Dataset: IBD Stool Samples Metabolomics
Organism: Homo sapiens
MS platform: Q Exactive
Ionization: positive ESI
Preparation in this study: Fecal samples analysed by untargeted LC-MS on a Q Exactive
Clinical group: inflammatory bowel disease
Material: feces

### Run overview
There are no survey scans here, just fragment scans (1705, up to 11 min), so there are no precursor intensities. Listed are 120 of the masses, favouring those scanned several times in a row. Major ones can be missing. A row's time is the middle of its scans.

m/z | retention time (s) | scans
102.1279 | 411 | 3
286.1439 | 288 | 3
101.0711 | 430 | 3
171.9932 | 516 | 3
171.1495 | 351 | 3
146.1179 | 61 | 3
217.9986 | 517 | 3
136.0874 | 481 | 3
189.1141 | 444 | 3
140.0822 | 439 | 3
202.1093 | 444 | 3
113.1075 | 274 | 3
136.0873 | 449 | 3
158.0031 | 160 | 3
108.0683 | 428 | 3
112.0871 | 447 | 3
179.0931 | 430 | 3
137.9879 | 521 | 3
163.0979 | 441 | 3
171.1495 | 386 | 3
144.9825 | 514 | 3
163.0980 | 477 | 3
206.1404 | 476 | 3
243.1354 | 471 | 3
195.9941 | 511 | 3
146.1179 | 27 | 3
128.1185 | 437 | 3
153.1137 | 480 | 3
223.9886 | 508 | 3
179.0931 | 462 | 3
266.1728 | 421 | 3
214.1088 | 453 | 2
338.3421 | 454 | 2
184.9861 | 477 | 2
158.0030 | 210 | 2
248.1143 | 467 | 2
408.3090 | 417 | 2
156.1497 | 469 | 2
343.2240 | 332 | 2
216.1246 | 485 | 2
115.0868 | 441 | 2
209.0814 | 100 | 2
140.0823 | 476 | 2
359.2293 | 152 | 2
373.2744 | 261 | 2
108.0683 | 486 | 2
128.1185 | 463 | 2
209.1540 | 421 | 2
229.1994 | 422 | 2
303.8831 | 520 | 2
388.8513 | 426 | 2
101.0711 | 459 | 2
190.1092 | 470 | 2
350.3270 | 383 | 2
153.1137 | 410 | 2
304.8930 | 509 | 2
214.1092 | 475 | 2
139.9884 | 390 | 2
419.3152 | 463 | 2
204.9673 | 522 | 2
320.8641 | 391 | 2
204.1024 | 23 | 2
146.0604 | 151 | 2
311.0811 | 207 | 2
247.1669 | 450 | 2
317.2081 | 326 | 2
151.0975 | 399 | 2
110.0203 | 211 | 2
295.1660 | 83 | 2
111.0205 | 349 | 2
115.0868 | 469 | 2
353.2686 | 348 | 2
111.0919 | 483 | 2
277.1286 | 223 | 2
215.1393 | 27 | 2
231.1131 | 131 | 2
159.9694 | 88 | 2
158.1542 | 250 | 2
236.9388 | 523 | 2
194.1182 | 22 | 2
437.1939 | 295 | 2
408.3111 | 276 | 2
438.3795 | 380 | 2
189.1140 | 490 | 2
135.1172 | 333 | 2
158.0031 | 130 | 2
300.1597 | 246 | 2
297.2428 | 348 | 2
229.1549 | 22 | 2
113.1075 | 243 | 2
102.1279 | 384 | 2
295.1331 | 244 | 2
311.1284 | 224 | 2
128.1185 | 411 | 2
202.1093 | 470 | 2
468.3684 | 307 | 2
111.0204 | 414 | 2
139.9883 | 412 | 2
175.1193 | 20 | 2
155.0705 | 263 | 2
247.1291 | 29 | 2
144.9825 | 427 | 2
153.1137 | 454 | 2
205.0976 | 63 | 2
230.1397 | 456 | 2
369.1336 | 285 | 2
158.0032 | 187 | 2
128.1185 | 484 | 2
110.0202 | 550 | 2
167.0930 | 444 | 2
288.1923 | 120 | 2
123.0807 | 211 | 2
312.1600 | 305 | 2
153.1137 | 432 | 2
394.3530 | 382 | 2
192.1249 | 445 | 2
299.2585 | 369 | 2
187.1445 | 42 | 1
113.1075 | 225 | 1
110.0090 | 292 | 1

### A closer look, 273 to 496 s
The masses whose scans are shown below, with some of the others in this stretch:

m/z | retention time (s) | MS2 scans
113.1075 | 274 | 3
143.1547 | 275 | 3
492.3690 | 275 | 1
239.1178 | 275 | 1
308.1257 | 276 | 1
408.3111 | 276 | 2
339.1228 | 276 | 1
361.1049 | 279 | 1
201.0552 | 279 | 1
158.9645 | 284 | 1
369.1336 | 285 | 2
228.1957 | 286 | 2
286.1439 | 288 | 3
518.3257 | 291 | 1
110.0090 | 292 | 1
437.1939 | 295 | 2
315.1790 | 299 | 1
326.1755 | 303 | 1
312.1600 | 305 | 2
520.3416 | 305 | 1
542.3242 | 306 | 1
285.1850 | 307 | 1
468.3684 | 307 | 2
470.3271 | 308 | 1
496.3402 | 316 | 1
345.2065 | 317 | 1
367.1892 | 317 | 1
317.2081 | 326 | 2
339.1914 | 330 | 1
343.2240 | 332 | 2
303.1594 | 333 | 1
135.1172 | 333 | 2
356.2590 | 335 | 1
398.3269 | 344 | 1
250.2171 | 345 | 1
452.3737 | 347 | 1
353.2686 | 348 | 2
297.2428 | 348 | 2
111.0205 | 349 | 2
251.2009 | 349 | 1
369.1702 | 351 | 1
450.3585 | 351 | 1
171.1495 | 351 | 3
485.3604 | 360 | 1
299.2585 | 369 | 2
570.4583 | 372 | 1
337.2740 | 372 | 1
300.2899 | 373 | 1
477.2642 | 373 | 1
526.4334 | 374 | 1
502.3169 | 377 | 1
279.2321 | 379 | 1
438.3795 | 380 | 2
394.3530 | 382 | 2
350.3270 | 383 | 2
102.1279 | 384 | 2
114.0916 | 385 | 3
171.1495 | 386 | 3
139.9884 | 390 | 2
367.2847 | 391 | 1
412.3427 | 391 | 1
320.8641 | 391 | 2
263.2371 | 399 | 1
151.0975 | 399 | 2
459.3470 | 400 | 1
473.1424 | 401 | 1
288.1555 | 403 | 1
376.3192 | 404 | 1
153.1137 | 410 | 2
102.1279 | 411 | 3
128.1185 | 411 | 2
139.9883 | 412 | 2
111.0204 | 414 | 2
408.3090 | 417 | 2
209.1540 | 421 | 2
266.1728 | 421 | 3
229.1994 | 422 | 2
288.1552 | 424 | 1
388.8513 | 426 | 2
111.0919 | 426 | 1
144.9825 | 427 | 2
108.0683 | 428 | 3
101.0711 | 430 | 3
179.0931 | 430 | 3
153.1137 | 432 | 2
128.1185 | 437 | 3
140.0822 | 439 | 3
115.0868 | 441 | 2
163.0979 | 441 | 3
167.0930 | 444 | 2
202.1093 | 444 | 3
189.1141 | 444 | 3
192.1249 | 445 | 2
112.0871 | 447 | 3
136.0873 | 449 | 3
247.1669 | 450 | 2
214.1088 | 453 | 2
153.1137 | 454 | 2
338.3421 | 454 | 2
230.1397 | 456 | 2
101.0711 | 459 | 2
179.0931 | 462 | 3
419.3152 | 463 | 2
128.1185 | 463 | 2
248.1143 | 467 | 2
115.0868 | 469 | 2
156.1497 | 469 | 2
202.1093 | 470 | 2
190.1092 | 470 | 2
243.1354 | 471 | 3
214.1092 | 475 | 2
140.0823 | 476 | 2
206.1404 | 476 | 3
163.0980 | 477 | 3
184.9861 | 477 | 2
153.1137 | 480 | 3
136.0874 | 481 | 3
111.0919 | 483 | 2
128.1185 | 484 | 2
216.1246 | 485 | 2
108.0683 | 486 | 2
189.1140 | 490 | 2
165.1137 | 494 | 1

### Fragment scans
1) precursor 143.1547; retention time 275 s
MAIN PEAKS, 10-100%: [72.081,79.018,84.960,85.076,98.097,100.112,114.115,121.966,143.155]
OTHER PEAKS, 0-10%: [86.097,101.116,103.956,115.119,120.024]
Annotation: Ion formula probably C8H19N2+. Confidence 0.75.
Peak assignments: m/z 72.081 C4H10N+ (loss of C4H9N); m/z 85.076 C4H9N2+ (loss of C4H10); m/z 86.097 C5H12N+ (loss of C3H7N); m/z 98.097 C6H12N+ (loss of C2H7N); m/z 100.112 C6H14N+ (loss of C2H5N); m/z 143.155 precursor

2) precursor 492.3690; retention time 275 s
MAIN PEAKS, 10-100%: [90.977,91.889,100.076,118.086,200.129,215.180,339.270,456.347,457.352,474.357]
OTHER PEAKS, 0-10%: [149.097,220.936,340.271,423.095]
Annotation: Tentatively Val-DCA, CC(C)C(NC(=O)CCC(C)C1CCC2C3CCC4CC(O)CCC4(C)C3CC(O)C12C)C(=O)O or a related isomer (C29H49NO5, [M+H]+). Confidence 0.68.
Peak assignments: m/z 100.076 C5H10NO+; m/z 118.086 C5H12NO2+; m/z 149.097 C10H13O+; m/z 200.129 C10H18NO3+; m/z 215.180 C16H23+; m/z 456.347 C29H46NO3+ (loss of 2 H2O)

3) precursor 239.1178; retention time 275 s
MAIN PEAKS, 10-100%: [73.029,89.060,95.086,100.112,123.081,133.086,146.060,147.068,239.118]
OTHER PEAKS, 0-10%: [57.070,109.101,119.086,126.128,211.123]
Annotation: Ion formula probably C15H15N2O+. This scan alone may not settle the call.

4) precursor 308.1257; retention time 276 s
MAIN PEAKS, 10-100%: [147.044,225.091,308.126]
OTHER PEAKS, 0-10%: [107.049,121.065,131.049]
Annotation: Ion formula probably C17H19NNaO3+. This scan alone may not settle the call. Confidence 0.69.
Peak assignments: m/z 107.049 C7H7O+; m/z 121.065 C8H9O+; m/z 131.049 C9H7O+; m/z 147.044 C9H7O2+; m/z 225.091 C15H13O2+ (loss of C2H6NNaO); m/z 308.126 precursor

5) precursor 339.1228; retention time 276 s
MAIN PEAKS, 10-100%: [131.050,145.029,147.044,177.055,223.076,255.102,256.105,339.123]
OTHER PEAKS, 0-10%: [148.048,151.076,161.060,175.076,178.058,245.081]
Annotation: [M+H]+, C20H18O5, COc1cc(C=CC(=O)CC(=O)C=Cc2ccc(O)cc2)ccc1O, Demethoxycurcumin [level 2].
Peak assignments: m/z 131.050 C9H7O+; m/z 145.029 C9H5O2+; m/z 147.044 C9H7O2+ coumaroyl acylium; m/z 151.076 C9H11O2+; m/z 161.060 C10H9O2+; m/z 175.076 C11H11O2+; m/z 177.055 C10H9O3+ feruloyl acylium; m/z 223.076 C15H11O2+; m/z 245.081 C14H13O4+ (loss of C6H6O); m/z 255.102 C16H15O3+ (loss of C4H4O2); m/z 339.123 precursor

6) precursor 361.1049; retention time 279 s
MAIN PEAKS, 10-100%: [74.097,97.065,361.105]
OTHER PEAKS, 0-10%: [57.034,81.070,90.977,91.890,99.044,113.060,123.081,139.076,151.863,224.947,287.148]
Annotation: Comes out with scan 5, and the two masses fit one molecule, C20H18O5, as [M+H]+ there and [M+Na]+ here. That would make the ion C20H18NaO5+.

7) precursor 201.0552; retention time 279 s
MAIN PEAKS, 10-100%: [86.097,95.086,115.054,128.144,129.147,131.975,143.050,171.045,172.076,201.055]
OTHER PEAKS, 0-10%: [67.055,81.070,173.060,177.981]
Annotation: Losses from the precursor: CH2O to 171.045, C3H2O3 to 115.054. Small ions: 115.054 C9H7+.

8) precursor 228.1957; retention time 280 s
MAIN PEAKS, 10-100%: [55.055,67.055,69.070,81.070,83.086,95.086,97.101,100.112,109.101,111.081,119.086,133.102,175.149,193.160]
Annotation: The ion is C13H26NO2+. Confidence 1.00. Likely class: Fatty Acyls.
Peak assignments: m/z 55.055 C4H7+; m/z 67.055 C5H7+; m/z 69.070 C5H9+; m/z 81.070 C6H9+; m/z 83.086 C6H11+; m/z 95.086 C7H11+; m/z 97.101 C7H13+; m/z 100.112 C6H14N+; m/z 109.101 C8H13+; m/z 111.081 C7H11O+; m/z 119.086 C9H11+; m/z 133.102 C10H13+; m/z 175.149 C13H19+ (loss of 2 H2O + NH3); m/z 193.160 C13H21O+ (loss of H2O + NH3)

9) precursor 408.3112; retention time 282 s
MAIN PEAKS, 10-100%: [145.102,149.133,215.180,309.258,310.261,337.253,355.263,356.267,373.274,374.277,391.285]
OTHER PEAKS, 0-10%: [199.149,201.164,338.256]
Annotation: [M+NH4]+ of C24H38O4. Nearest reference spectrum 12-Ketolithocholic acid, CC(CCC(=O)O)C1CCC2C3CCC4CC(O)CCC4(C)C3CC(=O)C12C; the fit is partial, so an isomer is as likely.
Peak assignments: m/z 145.102 C11H13+; m/z 149.133 C11H17+; m/z 199.149 C15H19+; m/z 201.164 C15H21+; m/z 215.180 C16H23+; m/z 309.258 C23H33+; m/z 337.253 C24H33O+; m/z 355.263 C24H35O2+ (loss of 2 H2O + NH3); m/z 373.274 C24H37O3+ (loss of H2O + NH3); m/z 391.285 C24H39O4+ (loss of NH3)

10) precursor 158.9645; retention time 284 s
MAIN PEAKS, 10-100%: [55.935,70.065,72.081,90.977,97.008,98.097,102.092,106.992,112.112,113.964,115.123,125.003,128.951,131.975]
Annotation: Likely salt cluster ion. This scan alone may not settle the call. Confidence 0.77.

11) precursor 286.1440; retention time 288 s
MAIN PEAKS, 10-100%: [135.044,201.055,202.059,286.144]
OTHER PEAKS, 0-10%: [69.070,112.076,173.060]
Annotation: Putatively Piperine (C17H19NO3, [M+H]+): O=C(C=CC=Cc1ccc2c(c1)OCO2)N1CCCCC1.
Peak assignments: m/z 112.076 C6H10NO+; m/z 135.044 C8H7O2+; m/z 173.060 C11H9O2+; m/z 201.055 C12H9O3+ (loss of C5H11N); m/z 286.144 precursor

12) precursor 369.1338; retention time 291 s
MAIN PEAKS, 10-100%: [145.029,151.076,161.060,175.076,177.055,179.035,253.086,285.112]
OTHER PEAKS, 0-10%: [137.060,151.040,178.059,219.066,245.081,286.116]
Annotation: C21H20O6, seen as [M+H]+. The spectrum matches curcumin, COc1cc(C=CC(=O)CC(=O)C=Cc2ccc(O)c(OC)c2)ccc1O (MSI level 2). Alternative with the same formula: COc1cc(C=CC(=O)C=C(O)C=Cc2ccc(O)c(OC)c2)ccc1O.
Peak assignments: m/z 137.060 C8H9O2+; m/z 145.029 C9H5O2+; m/z 151.040 C8H7O3+; m/z 151.076 C9H11O2+; m/z 161.060 C10H9O2+; m/z 175.076 C11H11O2+; m/z 177.055 C10H9O3+; m/z 219.066 C12H11O4+; m/z 245.081 C14H13O4+; m/z 253.086 C16H13O3+; m/z 285.112 C17H17O4+ (loss of C4H4O2)

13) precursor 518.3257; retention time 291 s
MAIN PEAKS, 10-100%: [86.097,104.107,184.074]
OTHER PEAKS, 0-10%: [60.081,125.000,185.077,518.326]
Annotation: Fragments are those of a lysophosphatidylcholine. Mass fits LPC 18:3, C26H48NO7P, as [M+H]+. Double-bond position and branching are not determined.
Peak assignments: m/z 60.081 C3H10N+; m/z 86.097 C5H12N+; m/z 104.107 C5H14NO+; m/z 125.000 C2H6O4P+; m/z 184.074 C5H15NO4P+; m/z 518.326 precursor

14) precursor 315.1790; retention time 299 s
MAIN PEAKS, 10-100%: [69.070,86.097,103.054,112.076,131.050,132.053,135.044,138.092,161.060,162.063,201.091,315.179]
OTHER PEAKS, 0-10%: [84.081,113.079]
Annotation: Ion formula probably C19H24NO3+. What was isolated is the M+1 isotope of that ion. Confidence 0.69.

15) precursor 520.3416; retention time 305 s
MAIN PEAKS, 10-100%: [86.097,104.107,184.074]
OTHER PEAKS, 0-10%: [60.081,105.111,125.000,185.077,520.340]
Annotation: Level 3: LPC 18:2 | C26H50NO7P | [M+H]+. Double-bond position and branching are not determined.
Peak assignments: m/z 60.081 C3H10N+; m/z 86.097 C5H12N+; m/z 104.107 C5H14NO+; m/z 125.000 C2H6O4P+; m/z 184.074 C5H15NO4P+; m/z 520.340 precursor

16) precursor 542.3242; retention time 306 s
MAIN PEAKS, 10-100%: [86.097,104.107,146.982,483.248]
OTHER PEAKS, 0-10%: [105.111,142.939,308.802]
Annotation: Comes out with scan 15, and together they fit one molecule, C26H50NO7P, as [M+H]+ there and [M+Na]+ here. That would make the ion C26H50NNaO7P+.
Peak assignments: m/z 86.097 C5H12N+; m/z 104.107 C5H14NO+; m/z 146.982 C2H5NaO4P+; m/z 483.248 C23H41NaO7P+ (loss of C3H9N)

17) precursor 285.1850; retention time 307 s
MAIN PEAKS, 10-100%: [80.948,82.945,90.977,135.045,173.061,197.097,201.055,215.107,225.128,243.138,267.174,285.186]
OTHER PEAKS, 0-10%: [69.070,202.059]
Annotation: Ion formula probably C19H25O2+. May be an in-source fragment.

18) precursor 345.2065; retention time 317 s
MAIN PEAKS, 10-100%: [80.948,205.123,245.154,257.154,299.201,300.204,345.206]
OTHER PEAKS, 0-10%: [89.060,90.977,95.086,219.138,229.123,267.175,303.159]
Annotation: C21H29O4+; most likely C21H28O4 as [M+H]+. No structure assigned. Confidence 0.89. Likely class: Prenol lipids.
Ranked candidates for C21H28O4 [M+H]+: Triptobenzene H, COc1c(C(C)C)cc(O)c2c1CCC1C(C)=C(C(=O)O)CCC21C, p=0.08; COc1c(C(C)C)cc2c(c1O)CC13CCCC(C)(C(=O)O1)C3CC2, p=0.03; COc1c(C(C)C)cc2c(c1O)C13CCC(OC1=O)C(C)(C)C3CC2, p=0.03; none of these, p=0.86
Peak assignments: m/z 95.086 C7H11+; m/z 205.123 C13H17O2+; m/z 219.138 C14H19O2+; m/z 229.123 C15H17O2+; m/z 245.154 C16H21O2+; m/z 257.154 C17H21O2+ (loss of C4H8O2); m/z 267.175 C19H23O+ (loss of C2H6O3); m/z 299.201 C20H27O2+ (loss of CH2O2); m/z 303.159 C18H23O4+ (loss of C3H6); m/z 345.206 precursor

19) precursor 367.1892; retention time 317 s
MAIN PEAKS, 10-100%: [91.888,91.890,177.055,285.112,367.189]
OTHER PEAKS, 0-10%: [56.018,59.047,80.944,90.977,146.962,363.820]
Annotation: Elutes with scan 18, and together they fit one molecule, C21H28O4, as [M+H]+ there and [M+Na]+ here. The ion is then C21H28NaO4+.

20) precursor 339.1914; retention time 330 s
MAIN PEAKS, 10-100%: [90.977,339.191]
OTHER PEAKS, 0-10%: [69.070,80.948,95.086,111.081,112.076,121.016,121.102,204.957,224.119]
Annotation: Small ions: 121.102 C9H13+, 112.076 C6H10NO+, 111.081 C7H11O+, 95.086 C7H11+, 69.070 C5H9+.

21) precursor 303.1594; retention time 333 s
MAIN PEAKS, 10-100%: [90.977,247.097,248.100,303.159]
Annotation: Ion formula probably C18H23O4+. Confidence 0.86.
Ranked candidates for C18H22O4 [M+H]+: terbucromil, CC(C)(C)c1cc(C(C)(C)C)c2oc(C(=O)O)cc(=O)c2c1, p=0.21; CCC(C)c1cc(=O)c2c(O)cc(O)c(CC=C(C)C)c2o1, p=0.07; none of these, p=0.72
Peak assignments: m/z 247.097 C14H15O4+ (loss of C4H8); m/z 303.159 precursor

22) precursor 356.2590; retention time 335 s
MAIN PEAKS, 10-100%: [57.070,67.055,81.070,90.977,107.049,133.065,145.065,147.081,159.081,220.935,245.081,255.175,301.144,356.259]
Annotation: C23H34NO2+; most likely C23H33NO2 as [M+H]+. No structure assigned. Confidence 0.80.
Peak assignments: m/z 57.070 C4H9+; m/z 67.055 C5H7+; m/z 81.070 C6H9+; m/z 107.049 C7H7O+; m/z 133.065 C9H9O+; m/z 145.065 C10H9O+; m/z 147.081 C10H11O+; m/z 159.081 C11H11O+; m/z 255.175 C18H23O+; m/z 356.259 precursor

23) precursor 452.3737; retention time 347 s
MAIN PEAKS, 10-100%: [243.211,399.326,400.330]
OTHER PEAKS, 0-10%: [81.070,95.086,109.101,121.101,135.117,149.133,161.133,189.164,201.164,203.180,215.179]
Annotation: C27H50NO4+; most likely C27H46O4 as [M+NH4]+. No structure assigned. Confidence 0.93.
Ranked candidates for C27H46O4 [M+NH4]+: 3beta,7beta-Dihydroxy-5beta-cholestan-26-oic acid, CC(CCCC(C)C1CCC2C3C(O)CC4CC(O)CCC4(C)C3CCC12C)C(=O)O, p=0.29; 3beta,12alpha-Dihydroxy-5beta-cholestan-26-oic acid, CC(CCCC(C)C1CCC2C3CCC4CC(O)CCC4(C)C3CC(O)C12C)C(=O)O, p=0.10; none of these, p=0.61
Peak assignments: m/z 81.070 C6H9+; m/z 95.086 C7H11+; m/z 109.101 C8H13+; m/z 121.101 C9H13+; m/z 135.117 C10H15+; m/z 149.133 C11H17+; m/z 161.133 C12H17+; m/z 189.164 C14H21+; m/z 201.164 C15H21+; m/z 203.180 C15H23+; m/z 215.179 C16H23+; m/z 243.211 C18H27+; m/z 399.326 C27H43O2+ (loss of 2 H2O + NH3)

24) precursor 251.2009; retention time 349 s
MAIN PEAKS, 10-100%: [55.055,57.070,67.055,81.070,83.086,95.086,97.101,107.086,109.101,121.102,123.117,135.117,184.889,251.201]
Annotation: The ion is C16H27O2+. Confidence 1.00.
Peak assignments: m/z 55.055 C4H7+; m/z 57.070 C4H9+; m/z 67.055 C5H7+; m/z 81.070 C6H9+; m/z 83.086 C6H11+; m/z 95.086 C7H11+; m/z 97.101 C7H13+; m/z 107.086 C8H11+; m/z 109.101 C8H13+; m/z 121.102 C9H13+; m/z 123.117 C9H15+; m/z 135.117 C10H15+; m/z 251.201 precursor

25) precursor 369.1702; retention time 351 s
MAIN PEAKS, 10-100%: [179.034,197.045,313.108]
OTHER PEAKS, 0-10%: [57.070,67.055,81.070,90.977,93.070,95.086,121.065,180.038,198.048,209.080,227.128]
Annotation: C22H25O5+; most likely C22H24O5 as [M+H]+. No structure assigned. Confidence 0.94.
Ranked candidates for C22H24O5 [M+H]+: COc1ccc(C2CC(=O)c3c(cc(OC)c(CC=C(C)C)c3O)O2)cc1, p=0.22; Flowerine, COc1ccc(C2CC(=O)c3c(O)cc(OC)c(CC=C(C)C)c3O2)cc1, p=0.09; COc1ccc(C2CC(=O)c3c(OC)cc(O)c(CC=C(C)C)c3O2)cc1 (in silico), p=0.06; none of these, p=0.63
Peak assignments: m/z 57.070 C4H9+; m/z 67.055 C5H7+; m/z 81.070 C6H9+; m/z 93.070 C7H9+; m/z 95.086 C7H11+; m/z 121.065 C8H9O+; m/z 179.034 C9H7O4+; m/z 197.045 C9H9O5+; m/z 227.128 C12H19O4+; m/z 313.108 C18H17O5+ (loss of C4H8)

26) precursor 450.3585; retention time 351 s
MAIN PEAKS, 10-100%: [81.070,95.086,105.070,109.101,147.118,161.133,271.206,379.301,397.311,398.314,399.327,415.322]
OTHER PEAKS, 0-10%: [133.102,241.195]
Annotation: C27H48NO4+; most likely C27H44O4 as [M+NH4]+. No structure assigned. Confidence 0.93.
Ranked candidates for C27H44O4 [M+NH4]+: 3beta,7alpha-Dihydroxy-5-cholestenoate, CC(CCCC(C)C1CCC2C3C(O)C=C4CC(O)CCC4(C)C3CCC12C)C(=O)O, p=0.24; CC12CCC3C(C(CCCCCCCC(=O)O)CC4CC(=O)CCC43C)C1CCC2O, p=0.05; none of these, p=0.71
Peak assignments: m/z 81.070 C6H9+; m/z 95.086 C7H11+; m/z 105.070 C8H9+; m/z 109.101 C8H13+; m/z 133.102 C10H13+; m/z 147.118 C11H15+; m/z 161.133 C12H17+; m/z 241.195 C18H25+; m/z 379.301 C27H39O+; m/z 397.311 C27H41O2+ (loss of 2 H2O + NH3); m/z 415.322 C27H43O3+ (loss of H2O + NH3)

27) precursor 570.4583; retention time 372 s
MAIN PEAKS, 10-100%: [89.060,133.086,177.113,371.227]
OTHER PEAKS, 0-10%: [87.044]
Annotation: C29H64NO9+; most likely C29H60O9 as [M+NH4]+. No structure assigned. Confidence 0.96. Likely class: Organooxygen compounds.
Ranked candidates for C29H60O9 [M+NH4]+: CCCCCCCCCCCC(C)OCCOCCOCCOCCOCCOCCOCCOCCO, p=0.26; CCCCCCCCCCCCCOCCOCCOCCOCCOCCOCCOCCOCCO, p=0.14; CCCCCCCCCCC(CC)OCCOCCOCCOCCOCCOCCOCCOCCO (in silico), p=0.04; CCCCCCC(CCCCCC)OCCOCCOCCOCCOCCOCCOCCOCCO (in silico), p=0.03; none of these, p=0.53
Peak assignments: m/z 87.044 C4H7O2+; m/z 89.060 C4H9O2+; m/z 133.086 C6H13O3+; m/z 177.113 C8H17O4+; m/z 371.227 C16H35O9+

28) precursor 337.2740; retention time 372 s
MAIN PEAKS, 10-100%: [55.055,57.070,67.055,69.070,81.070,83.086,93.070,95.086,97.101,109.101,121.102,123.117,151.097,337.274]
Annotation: Tentatively the lipid MG 18:2 (C21H38O4, [M+H-H2O]+). Confidence 0.68.
Peak assignments: m/z 55.055 C4H7+; m/z 57.070 C4H9+; m/z 67.055 C5H7+; m/z 69.070 C5H9+; m/z 81.070 C6H9+; m/z 83.086 C6H11+; m/z 93.070 C7H9+; m/z 95.086 C7H11+; m/z 97.101 C7H13+; m/z 109.101 C8H13+; m/z 121.102 C9H13+; m/z 123.117 C9H15+; m/z 337.274 precursor

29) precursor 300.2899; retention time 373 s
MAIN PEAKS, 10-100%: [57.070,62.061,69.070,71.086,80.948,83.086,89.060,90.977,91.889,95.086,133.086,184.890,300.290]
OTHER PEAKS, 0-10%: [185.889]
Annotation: Fragments are those of a N-acylethanolamine. Mass fits NAE 16:0, C18H37NO2, as [M+H]+.
Peak assignments: m/z 57.070 C4H9+; m/z 62.061 C2H8NO+; m/z 69.070 C5H9+; m/z 71.086 C5H11+; m/z 83.086 C6H11+; m/z 95.086 C7H11+; m/z 300.290 precursor

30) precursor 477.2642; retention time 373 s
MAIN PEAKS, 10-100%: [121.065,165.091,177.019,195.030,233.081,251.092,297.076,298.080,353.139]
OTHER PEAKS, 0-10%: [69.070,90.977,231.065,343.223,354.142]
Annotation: C30H37O5+; most likely C30H36O5 as [M+H]+. No structure assigned. Confidence 0.94.
Ranked candidates for C30H36O5 [M+H]+: CC(C)=CCC1=C(O)C(CC=C(C)C)(CC=C(C)C)C(=O)C2=C1OC(c1ccc(O)cc1)CC2=O, p=0.14; CC(C)=CCCC(C)=CCc1c(O)c(CC=C(C)C)c(O)c2c1OC(c1ccc(O)cc1)CC2=O (in silico), p=0.06; CC(C)=CCCC(C)=CCc1c(O)c(CC=C(C)C)c2c(c1O)C(=O)CC(c1ccc(O)cc1)O2 (in silico), p=0.04; none of these, p=0.76
Peak assignments: m/z 69.070 C5H9+; m/z 121.065 C8H9O+; m/z 165.091 C10H13O2+; m/z 177.019 C9H5O4+; m/z 195.030 C9H7O5+; m/z 231.065 C13H11O4+; m/z 233.081 C13H13O4+; m/z 251.092 C13H15O5+; m/z 297.076 C17H13O5+; m/z 353.139 C21H21O5+

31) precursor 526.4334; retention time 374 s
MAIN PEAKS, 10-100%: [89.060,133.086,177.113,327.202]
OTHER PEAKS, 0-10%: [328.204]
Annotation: C27H60NO8+; most likely C27H56O8 as [M+NH4]+. No structure assigned. Confidence 0.98.
Ranked candidates for C27H56O8 [M+NH4]+: CCCCCCCCCCCCCOCCOCCOCCOCCOCCOCCOCCO, p=0.19; CCCCCCCCCCCC(C)OCCOCCOCCOCCOCCOCCOCCO (in silico), p=0.10; none of these, p=0.71
Peak assignments: m/z 327.202 C14H31O8+

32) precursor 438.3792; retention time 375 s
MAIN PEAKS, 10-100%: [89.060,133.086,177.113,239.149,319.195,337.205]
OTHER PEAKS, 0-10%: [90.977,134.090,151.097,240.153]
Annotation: C23H52NO6+; most likely C23H48O6 as [M+NH4]+. No structure assigned. Confidence 0.96.
Ranked candidates for C23H48O6 [M+NH4]+: 2-[2-[2-[2-(2-tridecoxyethoxy)ethoxy]ethoxy]ethoxy]ethanol, CCCCCCCCCCCCCOCCOCCOCCOCCOCCO, p=0.14; CCCCCCCCCCCC(C)OCCOCCOCCOCCOCCO (in silico), p=0.09; CCCCCCCC(CCCCC)OCCOCCOCCOCCOCCO, p=0.03; none of these, p=0.74
Peak assignments: m/z 151.097 C6H15O4+; m/z 239.149 C10H23O6+

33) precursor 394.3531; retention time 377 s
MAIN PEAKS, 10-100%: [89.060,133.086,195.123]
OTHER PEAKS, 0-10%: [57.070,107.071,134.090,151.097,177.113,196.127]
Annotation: C21H48NO5+; most likely C21H44O5 as [M+NH4]+. No structure assigned. Confidence 0.98. Likely class: Organooxygen compounds.
Ranked candidates for C21H44O5 [M+NH4]+: 2-[2-[2-(2-tridecoxyethoxy)ethoxy]ethoxy]ethanol, CCCCCCCCCCCCCOCCOCCOCCOCCO, p=0.13; 2-[2-[2-(2-tridecan-7-yloxyethoxy)ethoxy]ethoxy]ethanol, CCCCCCC(CCCCCC)OCCOCCOCCOCCO, p=0.06; CCCCCCCCCCCC(C)OCCOCCOCCOCCO (in silico), p=0.04; none of these, p=0.77
Peak assignments: m/z 57.070 C4H9+; m/z 107.071 C4H11O3+; m/z 151.097 C6H15O4+; m/z 195.123 C8H19O5+

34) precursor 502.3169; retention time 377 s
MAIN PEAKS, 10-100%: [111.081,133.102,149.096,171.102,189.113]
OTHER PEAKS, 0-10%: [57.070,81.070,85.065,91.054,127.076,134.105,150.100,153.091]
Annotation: Level 3: C29H40O6 | [M+NH4]+ | CCCc1ccc(C2OC(C(O)CO)C3OC(c4ccc(CCC)cc4)OC(CCC)C3O2)cc1 or isomer.
Peak assignments: m/z 85.065 C5H9O+; m/z 91.054 C7H7+; m/z 133.102 C10H13+; m/z 149.096 C10H13O+; m/z 153.091 C9H13O2+; m/z 171.102 C9H15O3+; m/z 189.113 C9H17O4+

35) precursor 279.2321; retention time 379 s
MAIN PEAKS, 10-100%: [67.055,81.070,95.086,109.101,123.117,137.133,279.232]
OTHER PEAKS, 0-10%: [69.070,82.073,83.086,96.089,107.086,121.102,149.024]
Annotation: The ion is C18H31O2+. Confidence 1.00.
Peak assignments: m/z 67.055 C5H7+; m/z 69.070 C5H9+; m/z 81.070 C6H9+; m/z 83.086 C6H11+; m/z 95.086 C7H11+; m/z 107.086 C8H11+; m/z 109.101 C8H13+; m/z 121.102 C9H13+; m/z 123.117 C9H15+; m/z 137.133 C10H17+; m/z 279.232 precursor

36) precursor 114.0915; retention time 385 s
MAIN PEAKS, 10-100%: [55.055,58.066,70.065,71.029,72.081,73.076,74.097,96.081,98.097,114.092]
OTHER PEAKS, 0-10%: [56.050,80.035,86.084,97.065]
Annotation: The ion is C6H12NO+. Confidence 1.00.
Peak assignments: m/z 55.055 C4H7+ (loss of C2H5NO); m/z 56.050 C3H6N+ (loss of C3H6O); m/z 58.066 C3H8N+ (loss of C3H4O); m/z 70.065 C4H8N+ (loss of C2H4O); m/z 72.081 C4H10N+ (loss of C2H2O); m/z 96.081 C6H10N+ (loss of H2O); m/z 97.065 C6H9O+ (loss of NH3); m/z 114.092 precursor

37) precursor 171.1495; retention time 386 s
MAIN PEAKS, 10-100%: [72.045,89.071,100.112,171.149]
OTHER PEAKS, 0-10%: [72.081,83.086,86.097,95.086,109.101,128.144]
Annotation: C9H19N2O+; most likely C9H18N2O as [M+H]+. No structure assigned. Confidence 0.93.
Ranked candidates for C9H18N2O [M+H]+: 3-amino-N-cyclohexylpropanamide, NCCC(=O)NC1CCCCC1, p=0.04; 1-Cyclohexyl-3-ethylurea, CCNC(=O)NC1CCCCC1, p=0.04; 2-amino-N-cyclohexylpropanamide, CC(N)C(=O)NC1CCCCC1, p=0.03; none of these, p=0.89
Peak assignments: m/z 72.045 C3H6NO+ (loss of C6H13N); m/z 72.081 C4H10N+ (loss of C5H9NO); m/z 83.086 C6H11+ (loss of C3H8N2O); m/z 86.097 C5H12N+ (loss of C4H7NO); m/z 89.071 C3H9N2O+ (loss of C6H10); m/z 95.086 C7H11+ (loss of C2H8N2O); m/z 100.112 C6H14N+ (loss of C3H5NO); m/z 109.101 C8H13+ (loss of CH6N2O); m/z 128.144 C8H18N+ (loss of HNCO); m/z 171.149 precursor

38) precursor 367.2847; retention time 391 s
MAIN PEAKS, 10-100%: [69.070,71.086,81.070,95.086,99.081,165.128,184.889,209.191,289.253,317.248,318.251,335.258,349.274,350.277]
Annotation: The ion is C22H39O4+. Confidence 0.99.
Peak assignments: m/z 69.070 C5H9+; m/z 71.086 C5H11+; m/z 81.070 C6H9+; m/z 95.086 C7H11+; m/z 99.081 C6H11O+; m/z 165.128 C11H17O+; m/z 209.191 C14H25O+; m/z 289.253 C20H33O+ (loss of C2H6O3); m/z 317.248 C21H33O2+; m/z 335.258 C21H35O3+ (loss of CH4O); m/z 349.274 C22H37O3+ (loss of H2O)

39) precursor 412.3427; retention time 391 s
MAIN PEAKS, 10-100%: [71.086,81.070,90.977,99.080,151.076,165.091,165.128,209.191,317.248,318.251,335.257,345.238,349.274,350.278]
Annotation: C24H46NO4+; most likely C24H42O4 as [M+NH4]+. No structure assigned. Confidence 0.92.
Peak assignments: m/z 71.086 C5H11+; m/z 81.070 C6H9+; m/z 99.080 C6H11O+; m/z 151.076 C9H11O2+; m/z 165.091 C10H13O2+; m/z 165.128 C11H17O+; m/z 209.191 C14H25O+; m/z 317.248 C21H33O2+; m/z 349.274 C22H37O3+

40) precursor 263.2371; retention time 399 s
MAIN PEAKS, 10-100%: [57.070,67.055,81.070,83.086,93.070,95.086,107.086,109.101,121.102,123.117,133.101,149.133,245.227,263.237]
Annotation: The ion is C18H31O+. Confidence 1.00.
Peak assignments: m/z 57.070 C4H9+; m/z 67.055 C5H7+; m/z 81.070 C6H9+; m/z 83.086 C6H11+; m/z 93.070 C7H9+; m/z 95.086 C7H11+; m/z 107.086 C8H11+; m/z 109.101 C8H13+; m/z 121.102 C9H13+; m/z 123.117 C9H15+; m/z 133.101 C10H13+; m/z 149.133 C11H17+; m/z 245.227 C18H29+ (loss of H2O); m/z 263.237 precursor

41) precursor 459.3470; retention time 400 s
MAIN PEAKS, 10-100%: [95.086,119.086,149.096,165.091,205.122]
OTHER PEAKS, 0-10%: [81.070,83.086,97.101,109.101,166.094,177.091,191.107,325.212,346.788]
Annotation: The ion is C29H47O4+. Confidence 1.00.
Peak assignments: m/z 81.070 C6H9+; m/z 83.086 C6H11+; m/z 95.086 C7H11+; m/z 97.101 C7H13+; m/z 109.101 C8H13+; m/z 119.086 C9H11+; m/z 149.096 C10H13O+; m/z 165.091 C10H13O2+; m/z 177.091 C11H13O2+; m/z 191.107 C12H15O2+; m/z 205.122 C13H17O2+

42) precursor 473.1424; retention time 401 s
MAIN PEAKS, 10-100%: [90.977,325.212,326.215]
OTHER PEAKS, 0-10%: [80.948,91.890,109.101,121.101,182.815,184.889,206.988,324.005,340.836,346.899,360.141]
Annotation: Small ions: 121.101 C9H13+, 109.101 C8H13+.

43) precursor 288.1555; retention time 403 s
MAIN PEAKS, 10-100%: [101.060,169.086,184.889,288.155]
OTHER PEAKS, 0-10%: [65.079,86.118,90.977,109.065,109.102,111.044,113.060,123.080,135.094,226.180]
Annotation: Small ions: 123.080 C8H11O+, 113.060 C6H9O2+, 111.044 C6H7O2+, 109.102 C8H13+, 109.065 C7H9O+, 101.060 C5H9O2+.

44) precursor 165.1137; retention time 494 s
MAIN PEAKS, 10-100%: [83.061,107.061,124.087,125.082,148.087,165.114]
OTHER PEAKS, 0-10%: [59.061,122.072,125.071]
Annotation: The ion is C8H13N4+. This scan alone may not settle the call. Confidence 0.98.
Peak assignments: m/z 59.061 C2H7N2+; m/z 83.061 C4H7N2+ (loss of C4H6N2); m/z 107.061 C6H7N2+ (loss of C2H6N2); m/z 122.072 C6H8N3+ (loss of C2H5N); m/z 124.087 C6H10N3+ (loss of C2H3N); m/z 125.082 C5H9N4+ (loss of C3H4); m/z 148.087 C8H10N3+ (loss of NH3); m/z 165.114 precursor

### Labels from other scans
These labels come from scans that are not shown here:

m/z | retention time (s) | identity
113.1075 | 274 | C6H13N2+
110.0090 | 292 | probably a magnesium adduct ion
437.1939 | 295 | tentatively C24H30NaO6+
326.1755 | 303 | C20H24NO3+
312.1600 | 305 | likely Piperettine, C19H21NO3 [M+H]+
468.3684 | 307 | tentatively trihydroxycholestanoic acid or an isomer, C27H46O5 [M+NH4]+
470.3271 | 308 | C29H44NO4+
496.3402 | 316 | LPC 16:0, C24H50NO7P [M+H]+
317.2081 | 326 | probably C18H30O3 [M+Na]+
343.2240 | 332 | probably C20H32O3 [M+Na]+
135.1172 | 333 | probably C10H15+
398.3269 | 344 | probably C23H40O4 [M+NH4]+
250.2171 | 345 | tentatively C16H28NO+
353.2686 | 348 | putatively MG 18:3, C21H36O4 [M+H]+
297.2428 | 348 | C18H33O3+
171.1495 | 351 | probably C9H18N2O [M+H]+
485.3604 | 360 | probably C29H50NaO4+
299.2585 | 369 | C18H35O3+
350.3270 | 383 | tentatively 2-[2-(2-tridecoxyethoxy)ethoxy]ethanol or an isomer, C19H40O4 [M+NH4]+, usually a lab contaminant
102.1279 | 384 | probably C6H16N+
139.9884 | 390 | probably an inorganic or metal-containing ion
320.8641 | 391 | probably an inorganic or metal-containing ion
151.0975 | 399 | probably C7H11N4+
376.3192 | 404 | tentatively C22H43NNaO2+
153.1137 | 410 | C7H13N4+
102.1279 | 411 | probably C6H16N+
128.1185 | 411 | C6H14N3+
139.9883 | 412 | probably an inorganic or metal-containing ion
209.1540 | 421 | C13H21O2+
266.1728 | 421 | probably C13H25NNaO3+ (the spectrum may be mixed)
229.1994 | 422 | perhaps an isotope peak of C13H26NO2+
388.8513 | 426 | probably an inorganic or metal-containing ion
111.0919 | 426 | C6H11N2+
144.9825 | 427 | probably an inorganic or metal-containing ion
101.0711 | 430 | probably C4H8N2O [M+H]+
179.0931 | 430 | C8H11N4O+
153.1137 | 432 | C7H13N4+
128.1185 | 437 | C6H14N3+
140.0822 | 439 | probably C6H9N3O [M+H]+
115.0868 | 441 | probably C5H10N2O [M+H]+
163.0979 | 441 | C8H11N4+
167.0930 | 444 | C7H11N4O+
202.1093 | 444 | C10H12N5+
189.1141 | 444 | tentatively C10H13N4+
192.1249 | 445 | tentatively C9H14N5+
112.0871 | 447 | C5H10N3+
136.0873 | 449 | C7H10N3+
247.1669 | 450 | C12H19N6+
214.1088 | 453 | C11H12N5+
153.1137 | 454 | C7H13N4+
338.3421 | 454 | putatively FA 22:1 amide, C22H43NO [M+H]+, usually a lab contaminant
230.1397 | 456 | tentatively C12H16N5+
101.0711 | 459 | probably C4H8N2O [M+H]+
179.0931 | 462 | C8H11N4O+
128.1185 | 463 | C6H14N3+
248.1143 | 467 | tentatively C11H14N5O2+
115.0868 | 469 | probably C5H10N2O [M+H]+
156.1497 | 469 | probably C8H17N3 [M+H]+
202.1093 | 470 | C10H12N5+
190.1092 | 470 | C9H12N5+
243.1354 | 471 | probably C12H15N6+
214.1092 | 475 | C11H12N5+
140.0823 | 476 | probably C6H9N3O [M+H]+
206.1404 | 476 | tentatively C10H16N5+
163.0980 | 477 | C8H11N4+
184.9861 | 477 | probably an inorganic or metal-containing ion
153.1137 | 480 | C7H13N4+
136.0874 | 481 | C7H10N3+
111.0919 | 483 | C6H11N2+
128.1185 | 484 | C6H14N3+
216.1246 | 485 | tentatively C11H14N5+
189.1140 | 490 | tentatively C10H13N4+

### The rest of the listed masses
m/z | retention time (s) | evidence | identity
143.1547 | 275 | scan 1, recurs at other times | tentatively C8H19N2+ (perhaps background, or a peak's tail)
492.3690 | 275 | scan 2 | tentatively Val-DCA or an isomer, C29H49NO5 [M+H]+
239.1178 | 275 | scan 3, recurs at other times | tentatively C15H15N2O+ (perhaps background, or a peak's tail)
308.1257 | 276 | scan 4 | tentatively C17H19NNaO3+
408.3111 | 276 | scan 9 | tentatively 12-Ketolithocholic acid or an isomer, C24H38O4 [M+NH4]+
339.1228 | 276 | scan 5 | putatively Demethoxycurcumin, C20H18O5 [M+H]+
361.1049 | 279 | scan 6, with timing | probably [M+Na]+ of the molecule that gives 339.1228 (putatively Demethoxycurcumin)
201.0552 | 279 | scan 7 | unassigned
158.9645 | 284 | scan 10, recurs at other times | probably a salt cluster ion (perhaps background, or a peak's tail)
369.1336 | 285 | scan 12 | putatively curcumin or an isomer, C21H20O6 [M+H]+
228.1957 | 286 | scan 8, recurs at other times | C13H26NO2+ (perhaps background, or a peak's tail)
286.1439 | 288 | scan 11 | putatively Piperine, C17H19NO3 [M+H]+
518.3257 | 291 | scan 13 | LPC 18:3, C26H48NO7P [M+H]+
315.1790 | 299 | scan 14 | perhaps an isotope peak of C19H24NO3+
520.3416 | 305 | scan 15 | LPC 18:2, C26H50NO7P [M+H]+
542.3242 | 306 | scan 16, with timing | probably [M+Na]+ of the molecule that gives 520.3416 (LPC 18:2)
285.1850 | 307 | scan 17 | tentatively C19H25O2+
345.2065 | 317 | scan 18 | probably C21H28O4 [M+H]+
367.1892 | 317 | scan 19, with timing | probably [M+Na]+ of the molecule that gives 345.2065 (C21H28O4)
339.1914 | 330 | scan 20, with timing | probably [M+2Na-H]+ of the molecule that gives 317.2081 (C18H30O3)
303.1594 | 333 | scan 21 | tentatively C18H23O4+
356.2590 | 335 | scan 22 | probably C23H33NO2 [M+H]+
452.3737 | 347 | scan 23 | probably C27H46O4 [M+NH4]+
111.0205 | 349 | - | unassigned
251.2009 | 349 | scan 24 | C16H27O2+
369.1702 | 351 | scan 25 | probably C22H24O5 [M+H]+
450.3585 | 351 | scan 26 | probably C27H44O4 [M+NH4]+
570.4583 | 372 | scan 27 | probably C29H60O9 [M+NH4]+, in a PEG-type series, so probably a contaminant
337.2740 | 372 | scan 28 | tentatively MG 18:2, C21H38O4 [M+H-H2O]+
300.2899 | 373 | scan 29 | NAE 16:0, C18H37NO2 [M+H]+
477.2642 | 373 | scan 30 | probably C30H36O5 [M+H]+
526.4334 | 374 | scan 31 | probably C27H56O8 [M+NH4]+, in a PEG-type series, so probably a contaminant
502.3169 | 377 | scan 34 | tentatively CCCc1ccc(C2OC(C(O)CO)C3OC(c4ccc(CCC)cc4)OC(CCC)C3O2)cc1 or an isomer, C29H40O6 [M+NH4]+
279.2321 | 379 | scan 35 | C18H31O2+
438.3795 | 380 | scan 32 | probably C23H48O6 [M+NH4]+, in a PEG-type series, so probably a contaminant
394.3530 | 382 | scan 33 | probably C21H44O5 [M+NH4]+, in a PEG-type series, so probably a contaminant
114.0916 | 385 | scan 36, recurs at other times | C6H12NO+ (perhaps background, or a peak's tail)
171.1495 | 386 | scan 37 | probably C9H18N2O [M+H]+
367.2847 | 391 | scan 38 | C22H39O4+
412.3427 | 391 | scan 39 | probably C24H42O4 [M+NH4]+
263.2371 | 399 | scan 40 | C18H31O+
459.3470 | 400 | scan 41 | C29H47O4+
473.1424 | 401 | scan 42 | unassigned
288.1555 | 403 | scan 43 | unassigned
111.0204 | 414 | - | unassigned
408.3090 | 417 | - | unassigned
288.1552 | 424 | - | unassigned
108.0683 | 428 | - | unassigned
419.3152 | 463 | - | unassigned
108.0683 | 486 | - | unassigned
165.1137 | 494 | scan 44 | probably C8H13N4+

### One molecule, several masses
- At 276 s, 2 masses probably come from one molecule, putatively Demethoxycurcumin (C20H18O5): 339.1228 [M+H]+ and 361.1049 [M+Na]+.
- At 305 s, 2 masses probably come from one molecule, LPC 18:2 (C26H50NO7P): 520.3416 [M+H]+ and 542.3242 [M+Na]+.
- At 317 s, 2 masses probably come from one molecule, C21H28O4: 345.2065 [M+H]+ and 367.1892 [M+Na]+.
- At 326 s, 2 masses probably come from one molecule, C18H30O3: 317.2081 [M+Na]+ and 339.1914 [M+2Na-H]+.